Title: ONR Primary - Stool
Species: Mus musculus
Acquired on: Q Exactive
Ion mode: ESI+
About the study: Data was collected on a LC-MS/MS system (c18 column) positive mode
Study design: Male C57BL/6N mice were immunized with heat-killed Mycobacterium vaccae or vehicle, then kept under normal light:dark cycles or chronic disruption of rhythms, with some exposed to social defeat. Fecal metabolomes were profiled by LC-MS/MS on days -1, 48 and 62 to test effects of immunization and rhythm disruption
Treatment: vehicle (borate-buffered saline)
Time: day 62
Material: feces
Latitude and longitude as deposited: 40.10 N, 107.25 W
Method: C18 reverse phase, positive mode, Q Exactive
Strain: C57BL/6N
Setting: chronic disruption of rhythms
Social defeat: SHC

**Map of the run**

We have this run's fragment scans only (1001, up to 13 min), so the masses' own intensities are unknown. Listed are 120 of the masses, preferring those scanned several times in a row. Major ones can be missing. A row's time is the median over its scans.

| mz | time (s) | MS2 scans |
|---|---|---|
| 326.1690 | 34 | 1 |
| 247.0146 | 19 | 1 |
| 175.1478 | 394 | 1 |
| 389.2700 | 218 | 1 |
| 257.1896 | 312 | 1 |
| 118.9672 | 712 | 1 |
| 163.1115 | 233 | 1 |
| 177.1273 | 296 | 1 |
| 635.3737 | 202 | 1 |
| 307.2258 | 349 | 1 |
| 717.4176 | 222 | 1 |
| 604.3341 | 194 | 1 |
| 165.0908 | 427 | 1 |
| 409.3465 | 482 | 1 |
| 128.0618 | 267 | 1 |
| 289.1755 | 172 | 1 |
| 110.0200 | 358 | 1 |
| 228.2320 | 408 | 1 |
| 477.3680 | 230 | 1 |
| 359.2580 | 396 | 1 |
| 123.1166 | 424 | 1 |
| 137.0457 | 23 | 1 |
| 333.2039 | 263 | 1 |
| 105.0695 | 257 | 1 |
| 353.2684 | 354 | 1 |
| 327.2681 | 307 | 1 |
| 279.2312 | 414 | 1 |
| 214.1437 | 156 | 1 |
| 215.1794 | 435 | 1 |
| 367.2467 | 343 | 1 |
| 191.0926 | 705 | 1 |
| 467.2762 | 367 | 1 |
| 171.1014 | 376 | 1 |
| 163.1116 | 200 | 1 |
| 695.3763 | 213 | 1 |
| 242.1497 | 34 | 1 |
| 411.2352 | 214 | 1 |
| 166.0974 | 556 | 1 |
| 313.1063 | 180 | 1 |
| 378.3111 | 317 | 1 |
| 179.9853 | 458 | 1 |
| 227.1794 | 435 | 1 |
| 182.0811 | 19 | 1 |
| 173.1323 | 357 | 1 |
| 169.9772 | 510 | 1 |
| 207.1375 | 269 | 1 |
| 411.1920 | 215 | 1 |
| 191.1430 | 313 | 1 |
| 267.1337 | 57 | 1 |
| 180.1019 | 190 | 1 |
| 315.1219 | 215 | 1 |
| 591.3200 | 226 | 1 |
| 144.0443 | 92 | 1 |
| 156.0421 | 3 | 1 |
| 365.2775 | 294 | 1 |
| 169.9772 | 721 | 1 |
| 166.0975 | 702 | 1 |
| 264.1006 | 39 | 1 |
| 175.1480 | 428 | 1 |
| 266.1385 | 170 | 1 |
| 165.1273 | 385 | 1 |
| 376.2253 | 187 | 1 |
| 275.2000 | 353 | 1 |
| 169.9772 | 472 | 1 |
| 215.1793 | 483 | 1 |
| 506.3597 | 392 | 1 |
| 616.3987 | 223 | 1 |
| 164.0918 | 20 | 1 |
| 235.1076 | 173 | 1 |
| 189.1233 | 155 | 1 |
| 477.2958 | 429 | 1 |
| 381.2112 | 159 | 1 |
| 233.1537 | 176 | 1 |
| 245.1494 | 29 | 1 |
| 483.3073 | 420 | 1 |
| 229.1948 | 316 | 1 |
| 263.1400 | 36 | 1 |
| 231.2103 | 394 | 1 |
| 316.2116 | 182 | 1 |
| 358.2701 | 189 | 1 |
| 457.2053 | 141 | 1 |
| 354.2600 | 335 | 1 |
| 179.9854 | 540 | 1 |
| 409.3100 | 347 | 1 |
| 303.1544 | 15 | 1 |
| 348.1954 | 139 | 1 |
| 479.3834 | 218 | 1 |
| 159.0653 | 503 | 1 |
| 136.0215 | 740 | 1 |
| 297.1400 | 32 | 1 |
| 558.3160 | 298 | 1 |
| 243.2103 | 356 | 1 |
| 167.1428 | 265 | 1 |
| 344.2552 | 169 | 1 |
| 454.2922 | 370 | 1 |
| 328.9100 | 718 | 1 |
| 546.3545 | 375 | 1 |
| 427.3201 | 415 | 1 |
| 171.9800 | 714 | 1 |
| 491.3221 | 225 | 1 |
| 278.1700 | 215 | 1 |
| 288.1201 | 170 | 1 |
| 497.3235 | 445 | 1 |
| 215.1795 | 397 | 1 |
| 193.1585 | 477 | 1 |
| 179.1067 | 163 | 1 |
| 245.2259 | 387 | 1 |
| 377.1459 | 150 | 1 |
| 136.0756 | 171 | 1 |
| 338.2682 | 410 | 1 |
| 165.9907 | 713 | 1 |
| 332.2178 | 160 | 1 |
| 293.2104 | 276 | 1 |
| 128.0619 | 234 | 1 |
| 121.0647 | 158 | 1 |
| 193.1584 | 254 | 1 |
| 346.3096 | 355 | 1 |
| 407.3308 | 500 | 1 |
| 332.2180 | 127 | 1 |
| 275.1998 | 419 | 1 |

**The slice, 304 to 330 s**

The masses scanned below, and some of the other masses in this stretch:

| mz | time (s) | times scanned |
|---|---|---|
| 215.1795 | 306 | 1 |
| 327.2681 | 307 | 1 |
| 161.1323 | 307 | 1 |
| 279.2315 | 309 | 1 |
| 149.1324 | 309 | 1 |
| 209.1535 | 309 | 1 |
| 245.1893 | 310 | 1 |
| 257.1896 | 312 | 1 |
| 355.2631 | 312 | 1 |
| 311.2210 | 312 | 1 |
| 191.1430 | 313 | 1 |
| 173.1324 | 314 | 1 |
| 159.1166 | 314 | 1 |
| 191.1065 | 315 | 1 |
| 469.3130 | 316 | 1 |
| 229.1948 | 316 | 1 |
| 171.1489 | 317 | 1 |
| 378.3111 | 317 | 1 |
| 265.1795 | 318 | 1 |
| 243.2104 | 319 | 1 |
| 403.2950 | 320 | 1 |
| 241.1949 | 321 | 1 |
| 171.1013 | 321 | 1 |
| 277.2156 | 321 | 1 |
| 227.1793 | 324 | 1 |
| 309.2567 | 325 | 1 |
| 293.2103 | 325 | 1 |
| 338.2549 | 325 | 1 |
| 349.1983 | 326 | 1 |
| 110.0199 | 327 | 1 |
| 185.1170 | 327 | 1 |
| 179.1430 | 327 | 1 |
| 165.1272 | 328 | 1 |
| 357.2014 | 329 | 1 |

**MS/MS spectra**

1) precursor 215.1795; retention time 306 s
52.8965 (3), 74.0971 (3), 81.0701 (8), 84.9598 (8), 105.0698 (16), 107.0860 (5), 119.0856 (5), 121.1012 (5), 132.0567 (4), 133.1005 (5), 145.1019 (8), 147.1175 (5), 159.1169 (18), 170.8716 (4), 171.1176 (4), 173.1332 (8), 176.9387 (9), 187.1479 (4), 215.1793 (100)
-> The ion is C16H23+.
Annotated peaks:
- 215.1793 = C16H23+ precursor
- 187.1479 = C14H19+
- 173.1332 = C13H17+
- 171.1176 = C13H15+
- 159.1169 = C12H15+
- 147.1175 = C11H15+
- 145.1019 = C11H13+
- 133.1005 = C10H13+
- 121.1012 = C9H13+
- 119.0856 = C9H11+
- 107.0860 = C8H11+
- 105.0698 = C8H9+
- 81.0701 = C6H9+

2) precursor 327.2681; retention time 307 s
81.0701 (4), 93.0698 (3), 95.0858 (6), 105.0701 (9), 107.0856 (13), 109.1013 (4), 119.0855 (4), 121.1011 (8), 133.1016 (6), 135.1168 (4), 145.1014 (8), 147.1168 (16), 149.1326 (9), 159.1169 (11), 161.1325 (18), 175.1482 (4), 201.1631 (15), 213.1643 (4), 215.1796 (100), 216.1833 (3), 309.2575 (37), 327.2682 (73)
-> The ion is C23H35O+. Likely class: Steroids and steroid derivatives.
Possible structures for C23H34O [M+H]+ (probability):
- C=C1C=CCC23CCC4C(CCC5CC(O)CCC54C)C2CCC13 0.07
- C#CC(C)C1CCC2C3CC=C4CC(O)CCC4(C)C3CCC12C 0.06
- CC1CC(O)CC2CCC3=C4CCC5CCCCC5C4=CCC3C12 0.03
- other 0.84
Annotated peaks:
- 327.2682 = C23H35O+ precursor
- 309.2575 = C23H33+
- 215.1796 = C16H23+
- 213.1643 = C16H21+
- 201.1631 = C15H21+
- 175.1482 = C13H19+
- 161.1325 = C12H17+
- 159.1169 = C12H15+
- 149.1326 = C11H17+
- 147.1168 = C11H15+
- 145.1014 = C11H13+
- 133.1016 = C10H13+
- 121.1011 = C9H13+
- 109.1013 = C8H13+
- 107.0856 = C8H11+
- 105.0701 = C8H9+
- 95.0858 = C7H11+
- 81.0701 = C6H9+

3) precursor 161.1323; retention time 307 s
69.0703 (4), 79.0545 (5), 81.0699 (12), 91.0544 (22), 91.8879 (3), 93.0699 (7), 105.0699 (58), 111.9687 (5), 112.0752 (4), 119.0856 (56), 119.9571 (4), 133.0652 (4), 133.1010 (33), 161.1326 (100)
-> The ion is C12H17+.
Annotated peaks:
- 161.1326 = C12H17+ precursor
- 133.1010 = C10H13+
- 119.0856 = C9H11+
- 105.0699 = C8H9+
- 93.0699 = C7H9+
- 91.0544 = C7H7+
- 81.0699 = C6H9+
- 79.0545 = C6H7+
- 69.0703 = C5H9+

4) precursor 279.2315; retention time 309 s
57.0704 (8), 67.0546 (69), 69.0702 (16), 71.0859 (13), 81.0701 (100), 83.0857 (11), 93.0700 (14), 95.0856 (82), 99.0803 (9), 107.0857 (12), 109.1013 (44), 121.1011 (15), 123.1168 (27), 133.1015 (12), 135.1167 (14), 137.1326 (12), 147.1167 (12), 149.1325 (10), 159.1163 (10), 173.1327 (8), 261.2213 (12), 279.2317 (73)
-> The ion is C18H31O2+. Likely class: Fatty Acyls.
Annotated peaks:
- 279.2317 = C18H31O2+ precursor
- 261.2213 = C18H29O+
- 149.1325 = C11H17+
- 147.1167 = C11H15+
- 137.1326 = C10H17+
- 135.1167 = C10H15+
- 133.1015 = C10H13+
- 123.1168 = C9H15+
- 121.1011 = C9H13+
- 109.1013 = C8H13+
- 107.0857 = C8H11+
- 99.0803 = C6H11O+
- 95.0856 = C7H11+
- 93.0700 = C7H9+
- 83.0857 = C6H11+
- 81.0701 = C6H9+
- 71.0859 = C5H11+
- 69.0702 = C5H9+
- 67.0546 = C5H7+
- 57.0704 = C4H9+

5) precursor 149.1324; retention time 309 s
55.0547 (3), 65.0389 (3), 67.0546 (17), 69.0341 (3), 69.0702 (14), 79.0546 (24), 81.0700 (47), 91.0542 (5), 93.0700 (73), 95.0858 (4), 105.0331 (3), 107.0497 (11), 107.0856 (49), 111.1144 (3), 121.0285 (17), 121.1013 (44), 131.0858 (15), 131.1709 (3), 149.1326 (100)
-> The ion is C11H17+.
Annotated peaks:
- 149.1326 = C11H17+ precursor
- 121.1013 = C9H13+
- 107.0856 = C8H11+
- 95.0858 = C7H11+
- 93.0700 = C7H9+
- 91.0542 = C7H7+
- 81.0700 = C6H9+
- 79.0546 = C6H7+
- 69.0702 = C5H9+
- 67.0546 = C5H7+
- 65.0389 = C5H5+
- 55.0547 = C4H7+

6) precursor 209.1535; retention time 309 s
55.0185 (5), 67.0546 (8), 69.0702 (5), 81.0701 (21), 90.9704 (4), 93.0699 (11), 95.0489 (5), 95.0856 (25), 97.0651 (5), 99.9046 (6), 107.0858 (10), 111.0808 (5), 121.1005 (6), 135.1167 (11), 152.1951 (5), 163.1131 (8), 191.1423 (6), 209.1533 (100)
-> The ion is C13H21O2+.
Annotated peaks:
- 209.1533 = C13H21O2+ precursor
- 191.1423 = C13H19O+
- 135.1167 = C10H15+
- 121.1005 = C9H13+
- 111.0808 = C7H11O+
- 107.0858 = C8H11+
- 97.0651 = C6H9O+
- 95.0856 = C7H11+
- 95.0489 = C6H7O+
- 93.0699 = C7H9+
- 81.0701 = C6H9+
- 69.0702 = C5H9+
- 67.0546 = C5H7+
- 55.0185 = C3H3O+

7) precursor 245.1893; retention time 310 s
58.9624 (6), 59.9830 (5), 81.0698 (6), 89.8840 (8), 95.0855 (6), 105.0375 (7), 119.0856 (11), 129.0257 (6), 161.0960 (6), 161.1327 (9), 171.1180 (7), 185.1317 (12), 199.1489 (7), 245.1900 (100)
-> The ion is C17H25O+.
Possible structures for C17H24O [M+H]+ (probability):
- C=CCC12C(=O)C=CC(C)(C)C1CC=C(C)C2C 0.13
- C=C1CCCC2(C)C1CCC2C(C)CC#CC=O 0.04
- other 0.83
Annotated peaks:
- 245.1900 = C17H25O+ precursor
- 199.1489 = C15H19+
- 185.1317 = C14H17+
- 161.1327 = C12H17+
- 161.0960 = C11H13O+
- 119.0856 = C9H11+
- 95.0855 = C7H11+
- 81.0698 = C6H9+

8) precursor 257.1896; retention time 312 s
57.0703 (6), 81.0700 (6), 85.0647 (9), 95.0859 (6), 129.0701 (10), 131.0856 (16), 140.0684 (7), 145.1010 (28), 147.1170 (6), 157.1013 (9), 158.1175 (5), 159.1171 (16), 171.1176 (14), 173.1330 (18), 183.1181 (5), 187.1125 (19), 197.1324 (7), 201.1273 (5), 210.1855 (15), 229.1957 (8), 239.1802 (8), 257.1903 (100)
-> The ion is C18H25O+.
Annotated peaks:
- 257.1903 = C18H25O+ precursor
- 239.1802 = C18H23+
- 229.1957 = C17H25+
- 201.1273 = C14H17O+
- 197.1324 = C15H17+
- 187.1125 = C13H15O+
- 173.1330 = C13H17+
- 171.1176 = C13H15+
- 159.1171 = C12H15+
- 157.1013 = C12H13+
- 147.1170 = C11H15+
- 145.1010 = C11H13+
- 131.0856 = C10H11+
- 129.0701 = C10H9+
- 95.0859 = C7H11+
- 85.0647 = C5H9O+
- 81.0700 = C6H9+
- 57.0703 = C4H9+

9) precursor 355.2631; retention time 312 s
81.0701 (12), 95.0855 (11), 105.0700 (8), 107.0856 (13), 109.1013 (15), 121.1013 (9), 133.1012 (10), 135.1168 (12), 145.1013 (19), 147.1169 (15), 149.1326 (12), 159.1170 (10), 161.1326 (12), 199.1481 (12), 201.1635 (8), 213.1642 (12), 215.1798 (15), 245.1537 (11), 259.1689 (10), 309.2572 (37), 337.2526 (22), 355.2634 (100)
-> Neutral formula C24H38O4 ([M+H-2H2O]+); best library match 12-Ketolithocholic acid, SMILES CC(CCC(=O)O)C1CCC2C3CCC4CC(O)CCC4(C)C3CC(=O)C12C. Class: Lipids and lipid-like molecules / Steroids and steroid derivatives.
Annotated peaks:
- 355.2634 = C24H35O2+ precursor
- 337.2526 = C24H33O+
- 309.2572 = C23H33+
- 259.1689 = C17H23O2+
- 245.1537 = C16H21O2+
- 215.1798 = C16H23+
- 213.1642 = C16H21+
- 201.1635 = C15H21+
- 199.1481 = C15H19+
- 161.1326 = C12H17+
- 159.1170 = C12H15+
- 149.1326 = C11H17+
- 147.1169 = C11H15+
- 145.1013 = C11H13+
- 135.1168 = C10H15+
- 133.1012 = C10H13+
- 121.1013 = C9H13+
- 109.1013 = C8H13+
- 107.0856 = C8H11+
- 105.0700 = C8H9+
- 95.0855 = C7H11+

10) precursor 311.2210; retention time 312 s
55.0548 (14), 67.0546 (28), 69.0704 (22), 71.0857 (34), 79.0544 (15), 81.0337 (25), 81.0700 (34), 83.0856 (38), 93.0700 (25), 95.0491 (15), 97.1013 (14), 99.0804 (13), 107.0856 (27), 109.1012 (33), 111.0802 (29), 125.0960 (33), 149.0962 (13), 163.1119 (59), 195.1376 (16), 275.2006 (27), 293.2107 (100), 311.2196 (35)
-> The ion is C18H31O4+.
Annotated peaks:
- 311.2196 = C18H31O4+ precursor
- 293.2107 = C18H29O3+
- 275.2006 = C18H27O2+
- 195.1376 = C12H19O2+
- 163.1119 = C11H15O+
- 149.0962 = C10H13O+
- 125.0960 = C8H13O+
- 111.0802 = C7H11O+
- 109.1012 = C8H13+
- 107.0856 = C8H11+
- 99.0804 = C6H11O+
- 97.1013 = C7H13+
- 95.0491 = C6H7O+
- 93.0700 = C7H9+
- 83.0856 = C6H11+
- 81.0700 = C6H9+
- 81.0337 = C5H5O+
- 79.0544 = C6H7+
- 71.0857 = C5H11+
- 69.0704 = C5H9+
- 67.0546 = C5H7+
- 55.0548 = C4H7+

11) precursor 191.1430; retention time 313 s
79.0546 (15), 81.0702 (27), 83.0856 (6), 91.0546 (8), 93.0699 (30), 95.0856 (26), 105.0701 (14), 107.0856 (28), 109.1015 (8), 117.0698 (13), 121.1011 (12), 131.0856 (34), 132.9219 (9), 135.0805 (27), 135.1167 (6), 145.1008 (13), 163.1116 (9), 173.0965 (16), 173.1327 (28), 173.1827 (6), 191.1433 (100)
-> The ion is C13H19O+.
Annotated peaks:
- 191.1433 = C13H19O+ precursor
- 173.1327 = C13H17+
- 163.1116 = C11H15O+
- 145.1008 = C11H13+
- 135.1167 = C10H15+
- 135.0805 = C9H11O+
- 131.0856 = C10H11+
- 121.1011 = C9H13+
- 117.0698 = C9H9+
- 109.1015 = C8H13+
- 107.0856 = C8H11+
- 105.0701 = C8H9+
- 95.0856 = C7H11+
- 93.0699 = C7H9+
- 91.0546 = C7H7+
- 83.0856 = C6H11+
- 81.0702 = C6H9+
- 79.0546 = C6H7+

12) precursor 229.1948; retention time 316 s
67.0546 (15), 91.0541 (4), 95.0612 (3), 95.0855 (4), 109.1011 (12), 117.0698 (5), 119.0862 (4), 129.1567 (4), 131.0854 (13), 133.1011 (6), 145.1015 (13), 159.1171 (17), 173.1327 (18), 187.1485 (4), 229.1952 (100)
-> The ion is C17H25+.
Annotated peaks:
- 229.1952 = C17H25+ precursor
- 187.1485 = C14H19+
- 173.1327 = C13H17+
- 159.1171 = C12H15+
- 145.1015 = C11H13+
- 133.1011 = C10H13+
- 131.0854 = C10H11+
- 119.0862 = C9H11+
- 117.0698 = C9H9+
- 109.1011 = C8H13+
- 95.0855 = C7H11+
- 91.0541 = C7H7+
- 67.0546 = C5H7+

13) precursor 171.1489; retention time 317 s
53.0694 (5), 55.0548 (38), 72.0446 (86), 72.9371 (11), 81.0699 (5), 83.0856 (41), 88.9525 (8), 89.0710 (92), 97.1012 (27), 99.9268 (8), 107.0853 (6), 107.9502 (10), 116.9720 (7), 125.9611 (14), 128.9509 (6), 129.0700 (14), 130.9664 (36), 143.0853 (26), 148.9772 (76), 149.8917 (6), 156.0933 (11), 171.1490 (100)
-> Likely formula C9H18N2O ([M+H]+, ion C9H19N2O+).
Possible structures for C9H18N2O [M+H]+ (probability):
- 3-Cyclohexyl-1,1-dimethylurea, CN(C)C(=O)NC1CCCCC1 0.22
- other 0.78
Annotated peaks:
- 171.1490 = C9H19N2O+ precursor
- 107.0853 = C8H11+
- 97.1012 = C7H13+
- 89.0710 = C3H9N2O+
- 83.0856 = C6H11+
- 81.0699 = C6H9+
- 72.0446 = C3H6NO+
- 55.0548 = C4H7+

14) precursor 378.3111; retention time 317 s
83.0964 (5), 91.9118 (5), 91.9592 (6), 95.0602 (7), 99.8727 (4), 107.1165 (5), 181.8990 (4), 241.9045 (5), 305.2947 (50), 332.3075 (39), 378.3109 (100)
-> The ion is C22H40N3O2+. Likely class: Carboxylic acids and derivatives.
Possible structures for C22H39N3O2 [M+H]+ (probability):
- CCCCCCC=CCCCCCCCCNC(Cc1cnc[nH]1)C(=O)O (in silico) 0.08
- CCCCCCCCCCCCCCCC1NC(C(=O)O)Cc2[nH]cnc21 (in silico) 0.07
- other 0.85
Annotated peaks:
- 378.3109 = C22H40N3O2+ precursor
- 305.2947 = C20H37N2+
- 95.0602 = C5H7N2+

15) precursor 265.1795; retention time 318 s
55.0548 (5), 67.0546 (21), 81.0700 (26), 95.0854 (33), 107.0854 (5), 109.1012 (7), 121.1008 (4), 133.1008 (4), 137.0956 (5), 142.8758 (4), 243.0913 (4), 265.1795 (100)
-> The ion is C16H25O3+.
Annotated peaks:
- 265.1795 = C16H25O3+ precursor
- 137.0956 = C9H13O+
- 133.1008 = C10H13+
- 121.1008 = C9H13+
- 109.1012 = C8H13+
- 107.0854 = C8H11+
- 95.0854 = C7H11+
- 81.0700 = C6H9+
- 67.0546 = C5H7+
- 55.0548 = C4H7+

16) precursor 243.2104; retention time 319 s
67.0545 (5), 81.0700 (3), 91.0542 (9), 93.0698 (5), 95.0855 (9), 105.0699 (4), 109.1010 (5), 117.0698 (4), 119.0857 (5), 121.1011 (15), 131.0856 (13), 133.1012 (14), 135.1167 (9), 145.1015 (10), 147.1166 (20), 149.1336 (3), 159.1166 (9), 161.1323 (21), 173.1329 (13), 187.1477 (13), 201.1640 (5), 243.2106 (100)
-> The ion is C18H27+.
Annotated peaks:
- 243.2106 = C18H27+ precursor
- 201.1640 = C15H21+
- 187.1477 = C14H19+
- 173.1329 = C13H17+
- 161.1323 = C12H17+
- 159.1166 = C12H15+
- 147.1166 = C11H15+
- 145.1015 = C11H13+
- 135.1167 = C10H15+
- 133.1012 = C10H13+
- 131.0856 = C10H11+
- 121.1011 = C9H13+
- 119.0857 = C9H11+
- 117.0698 = C9H9+
- 109.1010 = C8H13+
- 105.0699 = C8H9+
- 95.0855 = C7H11+
- 93.0698 = C7H9+
- 91.0542 = C7H7+
- 81.0700 = C6H9+
- 67.0545 = C5H7+

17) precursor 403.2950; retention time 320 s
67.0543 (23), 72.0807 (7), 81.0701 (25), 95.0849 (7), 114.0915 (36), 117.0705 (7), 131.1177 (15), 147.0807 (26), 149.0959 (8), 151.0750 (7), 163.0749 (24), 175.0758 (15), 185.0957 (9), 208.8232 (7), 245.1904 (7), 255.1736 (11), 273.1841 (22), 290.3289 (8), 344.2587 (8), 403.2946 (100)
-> Best ion formula, uncertain: C24H39N2O3+.
Annotated peaks:
- 403.2946 = C24H39N2O3+ precursor
- 344.2587 = C22H34NO2+
- 273.1841 = C18H25O2+
- 255.1736 = C18H23O+
- 245.1904 = C17H25O+
- 185.0957 = C13H13O+
- 175.0758 = C11H11O2+
- 163.0749 = C10H11O2+
- 151.0750 = C9H11O2+
- 149.0959 = C10H13O+
- 147.0807 = C10H11O+
- 131.1177 = C6H15N2O+
- 117.0705 = C9H9+
- 114.0915 = C6H12NO+
- 95.0849 = C7H11+
- 81.0701 = C6H9+
- 72.0807 = C4H10N+
- 67.0543 = C5H7+

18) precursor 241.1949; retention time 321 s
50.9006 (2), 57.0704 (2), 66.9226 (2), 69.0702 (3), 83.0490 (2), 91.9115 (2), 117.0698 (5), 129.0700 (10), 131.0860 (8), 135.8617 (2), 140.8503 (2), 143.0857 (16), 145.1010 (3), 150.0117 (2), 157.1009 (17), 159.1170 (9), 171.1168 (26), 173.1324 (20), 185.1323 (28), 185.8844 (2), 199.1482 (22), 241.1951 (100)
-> The ion is C18H25+.
Annotated peaks:
- 241.1951 = C18H25+ precursor
- 199.1482 = C15H19+
- 185.1323 = C14H17+
- 173.1324 = C13H17+
- 171.1168 = C13H15+
- 159.1170 = C12H15+
- 157.1009 = C12H13+
- 145.1010 = C11H13+
- 143.0857 = C11H11+
- 131.0860 = C10H11+
- 129.0700 = C10H9+
- 117.0698 = C9H9+
- 69.0702 = C5H9+
- 57.0704 = C4H9+

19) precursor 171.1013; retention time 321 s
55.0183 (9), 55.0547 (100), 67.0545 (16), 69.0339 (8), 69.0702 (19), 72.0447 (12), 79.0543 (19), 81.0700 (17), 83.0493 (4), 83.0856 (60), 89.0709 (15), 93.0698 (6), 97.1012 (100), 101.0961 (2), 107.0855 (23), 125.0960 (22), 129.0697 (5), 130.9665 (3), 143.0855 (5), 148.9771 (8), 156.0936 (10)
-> The ion is C9H15O3+.
Annotated peaks:
- 125.0960 = C8H13O+
- 107.0855 = C8H11+
- 97.1012 = C7H13+
- 93.0698 = C7H9+
- 83.0856 = C6H11+
- 83.0493 = C5H7O+
- 81.0700 = C6H9+
- 79.0543 = C6H7+
- 69.0702 = C5H9+
- 69.0339 = C4H5O+
- 67.0545 = C5H7+
- 55.0547 = C4H7+
- 55.0183 = C3H3O+

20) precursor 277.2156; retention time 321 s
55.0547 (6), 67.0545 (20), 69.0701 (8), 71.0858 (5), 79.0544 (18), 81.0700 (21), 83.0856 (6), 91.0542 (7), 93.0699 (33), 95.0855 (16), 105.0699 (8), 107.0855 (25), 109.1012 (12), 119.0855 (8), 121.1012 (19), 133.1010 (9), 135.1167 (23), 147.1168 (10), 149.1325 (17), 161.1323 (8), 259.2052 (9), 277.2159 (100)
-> The ion is C18H29O2+.
Annotated peaks:
- 277.2159 = C18H29O2+ precursor
- 259.2052 = C18H27O+
- 161.1323 = C12H17+
- 149.1325 = C11H17+
- 147.1168 = C11H15+
- 135.1167 = C10H15+
- 133.1010 = C10H13+
- 121.1012 = C9H13+
- 119.0855 = C9H11+
- 109.1012 = C8H13+
- 107.0855 = C8H11+
- 105.0699 = C8H9+
- 95.0855 = C7H11+
- 93.0699 = C7H9+
- 91.0542 = C7H7+
- 83.0856 = C6H11+
- 81.0700 = C6H9+
- 79.0544 = C6H7+
- 71.0858 = C5H11+
- 69.0701 = C5H9+
- 67.0545 = C5H7+
- 55.0547 = C4H7+

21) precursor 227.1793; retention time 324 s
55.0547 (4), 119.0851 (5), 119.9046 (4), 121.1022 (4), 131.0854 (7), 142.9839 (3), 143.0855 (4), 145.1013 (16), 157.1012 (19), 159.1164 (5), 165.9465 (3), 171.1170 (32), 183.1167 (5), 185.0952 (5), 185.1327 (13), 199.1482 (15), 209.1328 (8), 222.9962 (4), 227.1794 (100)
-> The ion is C17H23+.
Annotated peaks:
- 227.1794 = C17H23+ precursor
- 199.1482 = C15H19+
- 185.1327 = C14H17+
- 183.1167 = C14H15+
- 171.1170 = C13H15+
- 159.1164 = C12H15+
- 157.1012 = C12H13+
- 145.1013 = C11H13+
- 143.0855 = C11H11+
- 131.0854 = C10H11+
- 119.0851 = C9H11+
- 55.0547 = C4H7+

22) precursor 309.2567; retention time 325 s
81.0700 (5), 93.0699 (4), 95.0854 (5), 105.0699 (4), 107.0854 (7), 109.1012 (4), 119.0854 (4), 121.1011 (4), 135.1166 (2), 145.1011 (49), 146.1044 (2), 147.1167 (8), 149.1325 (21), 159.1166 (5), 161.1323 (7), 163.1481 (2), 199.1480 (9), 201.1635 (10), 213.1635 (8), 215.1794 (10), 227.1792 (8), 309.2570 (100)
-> The ion is C23H33+. Possibly formed in the source.
Annotated peaks:
- 309.2570 = C23H33+ precursor
- 227.1792 = C17H23+
- 215.1794 = C16H23+
- 213.1635 = C16H21+
- 201.1635 = C15H21+
- 199.1480 = C15H19+
- 163.1481 = C12H19+
- 161.1323 = C12H17+
- 159.1166 = C12H15+
- 149.1325 = C11H17+
- 147.1167 = C11H15+
- 145.1011 = C11H13+
- 135.1166 = C10H15+
- 121.1011 = C9H13+
- 119.0854 = C9H11+
- 109.1012 = C8H13+
- 107.0854 = C8H11+
- 105.0699 = C8H9+
- 95.0854 = C7H11+
- 93.0699 = C7H9+
- 81.0700 = C6H9+

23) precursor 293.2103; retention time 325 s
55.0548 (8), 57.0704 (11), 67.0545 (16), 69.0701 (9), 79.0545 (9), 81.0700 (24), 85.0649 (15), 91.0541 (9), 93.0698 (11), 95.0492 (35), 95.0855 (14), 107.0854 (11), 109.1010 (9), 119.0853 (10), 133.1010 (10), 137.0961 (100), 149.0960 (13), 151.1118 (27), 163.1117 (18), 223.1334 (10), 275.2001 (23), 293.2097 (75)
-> The ion is C18H29O3+.
Annotated peaks:
- 293.2097 = C18H29O3+ precursor
- 275.2001 = C18H27O2+
- 223.1334 = C13H19O3+
- 163.1117 = C11H15O+
- 151.1118 = C10H15O+
- 149.0960 = C10H13O+
- 137.0961 = C9H13O+
- 133.1010 = C10H13+
- 119.0853 = C9H11+
- 109.1010 = C8H13+
- 107.0854 = C8H11+
- 95.0855 = C7H11+
- 95.0492 = C6H7O+
- 93.0698 = C7H9+
- 91.0541 = C7H7+
- 85.0649 = C5H9O+
- 81.0700 = C6H9+
- 79.0545 = C6H7+
- 69.0701 = C5H9+
- 67.0545 = C5H7+
- 57.0704 = C4H9+
- 55.0548 = C4H7+

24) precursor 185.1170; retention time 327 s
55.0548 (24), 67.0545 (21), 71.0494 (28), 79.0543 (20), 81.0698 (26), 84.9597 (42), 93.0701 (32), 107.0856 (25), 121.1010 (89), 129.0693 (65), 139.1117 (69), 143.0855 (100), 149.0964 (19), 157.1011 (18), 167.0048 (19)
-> The ion is C10H17O3+.
Possible structures (probability):
- Sebacic acid, O=C(O)CCCCCCCCC(=O)O as [M+H-H2O]+ 0.28
- oxacycloundecane-2,4-dione, O=C1CCCCCCCOC(=O)C1 as [M+H]+ 0.09
- oxacycloundecane-2,3-dione, O=C1CCCCCCCCOC1=O as [M+H]+ 0.03
- other 0.60
Annotated peaks:
- 149.0964 = C10H13O+
- 139.1117 = C9H15O+
- 121.1010 = C9H13+
- 107.0856 = C8H11+
- 93.0701 = C7H9+
- 81.0698 = C6H9+
- 79.0543 = C6H7+
- 71.0494 = C4H7O+
- 67.0545 = C5H7+
- 55.0548 = C4H7+

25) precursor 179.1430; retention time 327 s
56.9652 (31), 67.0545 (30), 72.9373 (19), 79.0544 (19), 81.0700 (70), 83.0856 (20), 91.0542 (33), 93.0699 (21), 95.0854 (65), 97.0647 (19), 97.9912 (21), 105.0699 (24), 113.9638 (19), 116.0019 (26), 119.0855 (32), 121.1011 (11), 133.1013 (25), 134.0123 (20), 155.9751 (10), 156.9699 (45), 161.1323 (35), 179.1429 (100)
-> The ion is C12H19O+.
Annotated peaks:
- 179.1429 = C12H19O+ precursor
- 161.1323 = C12H17+
- 133.1013 = C10H13+
- 121.1011 = C9H13+
- 119.0855 = C9H11+
- 105.0699 = C8H9+
- 97.0647 = C6H9O+
- 95.0854 = C7H11+
- 93.0699 = C7H9+
- 91.0542 = C7H7+
- 83.0856 = C6H11+
- 81.0700 = C6H9+
- 79.0544 = C6H7+
- 67.0545 = C5H7+

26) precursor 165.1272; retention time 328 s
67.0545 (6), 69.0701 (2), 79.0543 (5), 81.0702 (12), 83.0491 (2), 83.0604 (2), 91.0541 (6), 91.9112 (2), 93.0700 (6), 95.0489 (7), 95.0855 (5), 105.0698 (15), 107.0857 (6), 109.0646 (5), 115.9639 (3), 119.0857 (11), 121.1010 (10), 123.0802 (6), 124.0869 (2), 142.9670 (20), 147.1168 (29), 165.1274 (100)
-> The ion is C11H17O+.
Annotated peaks:
- 165.1274 = C11H17O+ precursor
- 147.1168 = C11H15+
- 123.0802 = C8H11O+
- 121.1010 = C9H13+
- 119.0857 = C9H11+
- 109.0646 = C7H9O+
- 107.0857 = C8H11+
- 105.0698 = C8H9+
- 95.0855 = C7H11+
- 95.0489 = C6H7O+
- 93.0700 = C7H9+
- 91.0541 = C7H7+
- 83.0491 = C5H7O+
- 81.0702 = C6H9+
- 79.0543 = C6H7+
- 69.0701 = C5H9+
- 67.0545 = C5H7+

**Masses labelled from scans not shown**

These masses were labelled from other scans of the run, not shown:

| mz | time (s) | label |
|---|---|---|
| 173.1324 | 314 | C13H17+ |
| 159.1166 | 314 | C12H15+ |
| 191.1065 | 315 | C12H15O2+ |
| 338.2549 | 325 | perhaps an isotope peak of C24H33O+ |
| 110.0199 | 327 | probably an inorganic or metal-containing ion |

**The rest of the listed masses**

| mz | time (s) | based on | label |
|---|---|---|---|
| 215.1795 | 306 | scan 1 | C16H23+ |
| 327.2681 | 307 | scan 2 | C23H35O+ |
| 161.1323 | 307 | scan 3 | C12H17+ |
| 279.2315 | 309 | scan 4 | C18H31O2+ |
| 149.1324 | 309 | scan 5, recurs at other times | C11H17+ (perhaps background, or a peak's tail) |
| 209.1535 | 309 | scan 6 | C13H21O2+ |
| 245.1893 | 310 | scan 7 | C17H25O+ |
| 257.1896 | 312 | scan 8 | C18H25O+ |
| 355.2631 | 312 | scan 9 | putatively 12-Ketolithocholic acid, C24H38O4 [M+H-2H2O]+ |
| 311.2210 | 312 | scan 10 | C18H31O4+ |
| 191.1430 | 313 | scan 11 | C13H19O+ |
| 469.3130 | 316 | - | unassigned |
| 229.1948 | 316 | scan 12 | C17H25+ |
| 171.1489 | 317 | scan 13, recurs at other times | probably C9H18N2O [M+H]+ (perhaps background, or a peak's tail) |
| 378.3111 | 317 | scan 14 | C22H40N3O2+ |
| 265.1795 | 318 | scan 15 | C16H25O3+ |
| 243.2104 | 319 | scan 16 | C18H27+ |
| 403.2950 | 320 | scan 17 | tentatively C24H39N2O3+ |
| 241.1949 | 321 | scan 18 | C18H25+ |
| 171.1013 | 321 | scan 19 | C9H15O3+ |
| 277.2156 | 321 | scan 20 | C18H29O2+ |
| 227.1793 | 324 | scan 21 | C17H23+ |
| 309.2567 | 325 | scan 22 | probably C23H33+ |
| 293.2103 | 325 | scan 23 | C18H29O3+ |
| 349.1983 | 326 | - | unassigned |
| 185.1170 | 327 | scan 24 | C10H17O3+ |
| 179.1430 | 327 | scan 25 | C12H19O+ |
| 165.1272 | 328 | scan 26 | C11H17O+ |
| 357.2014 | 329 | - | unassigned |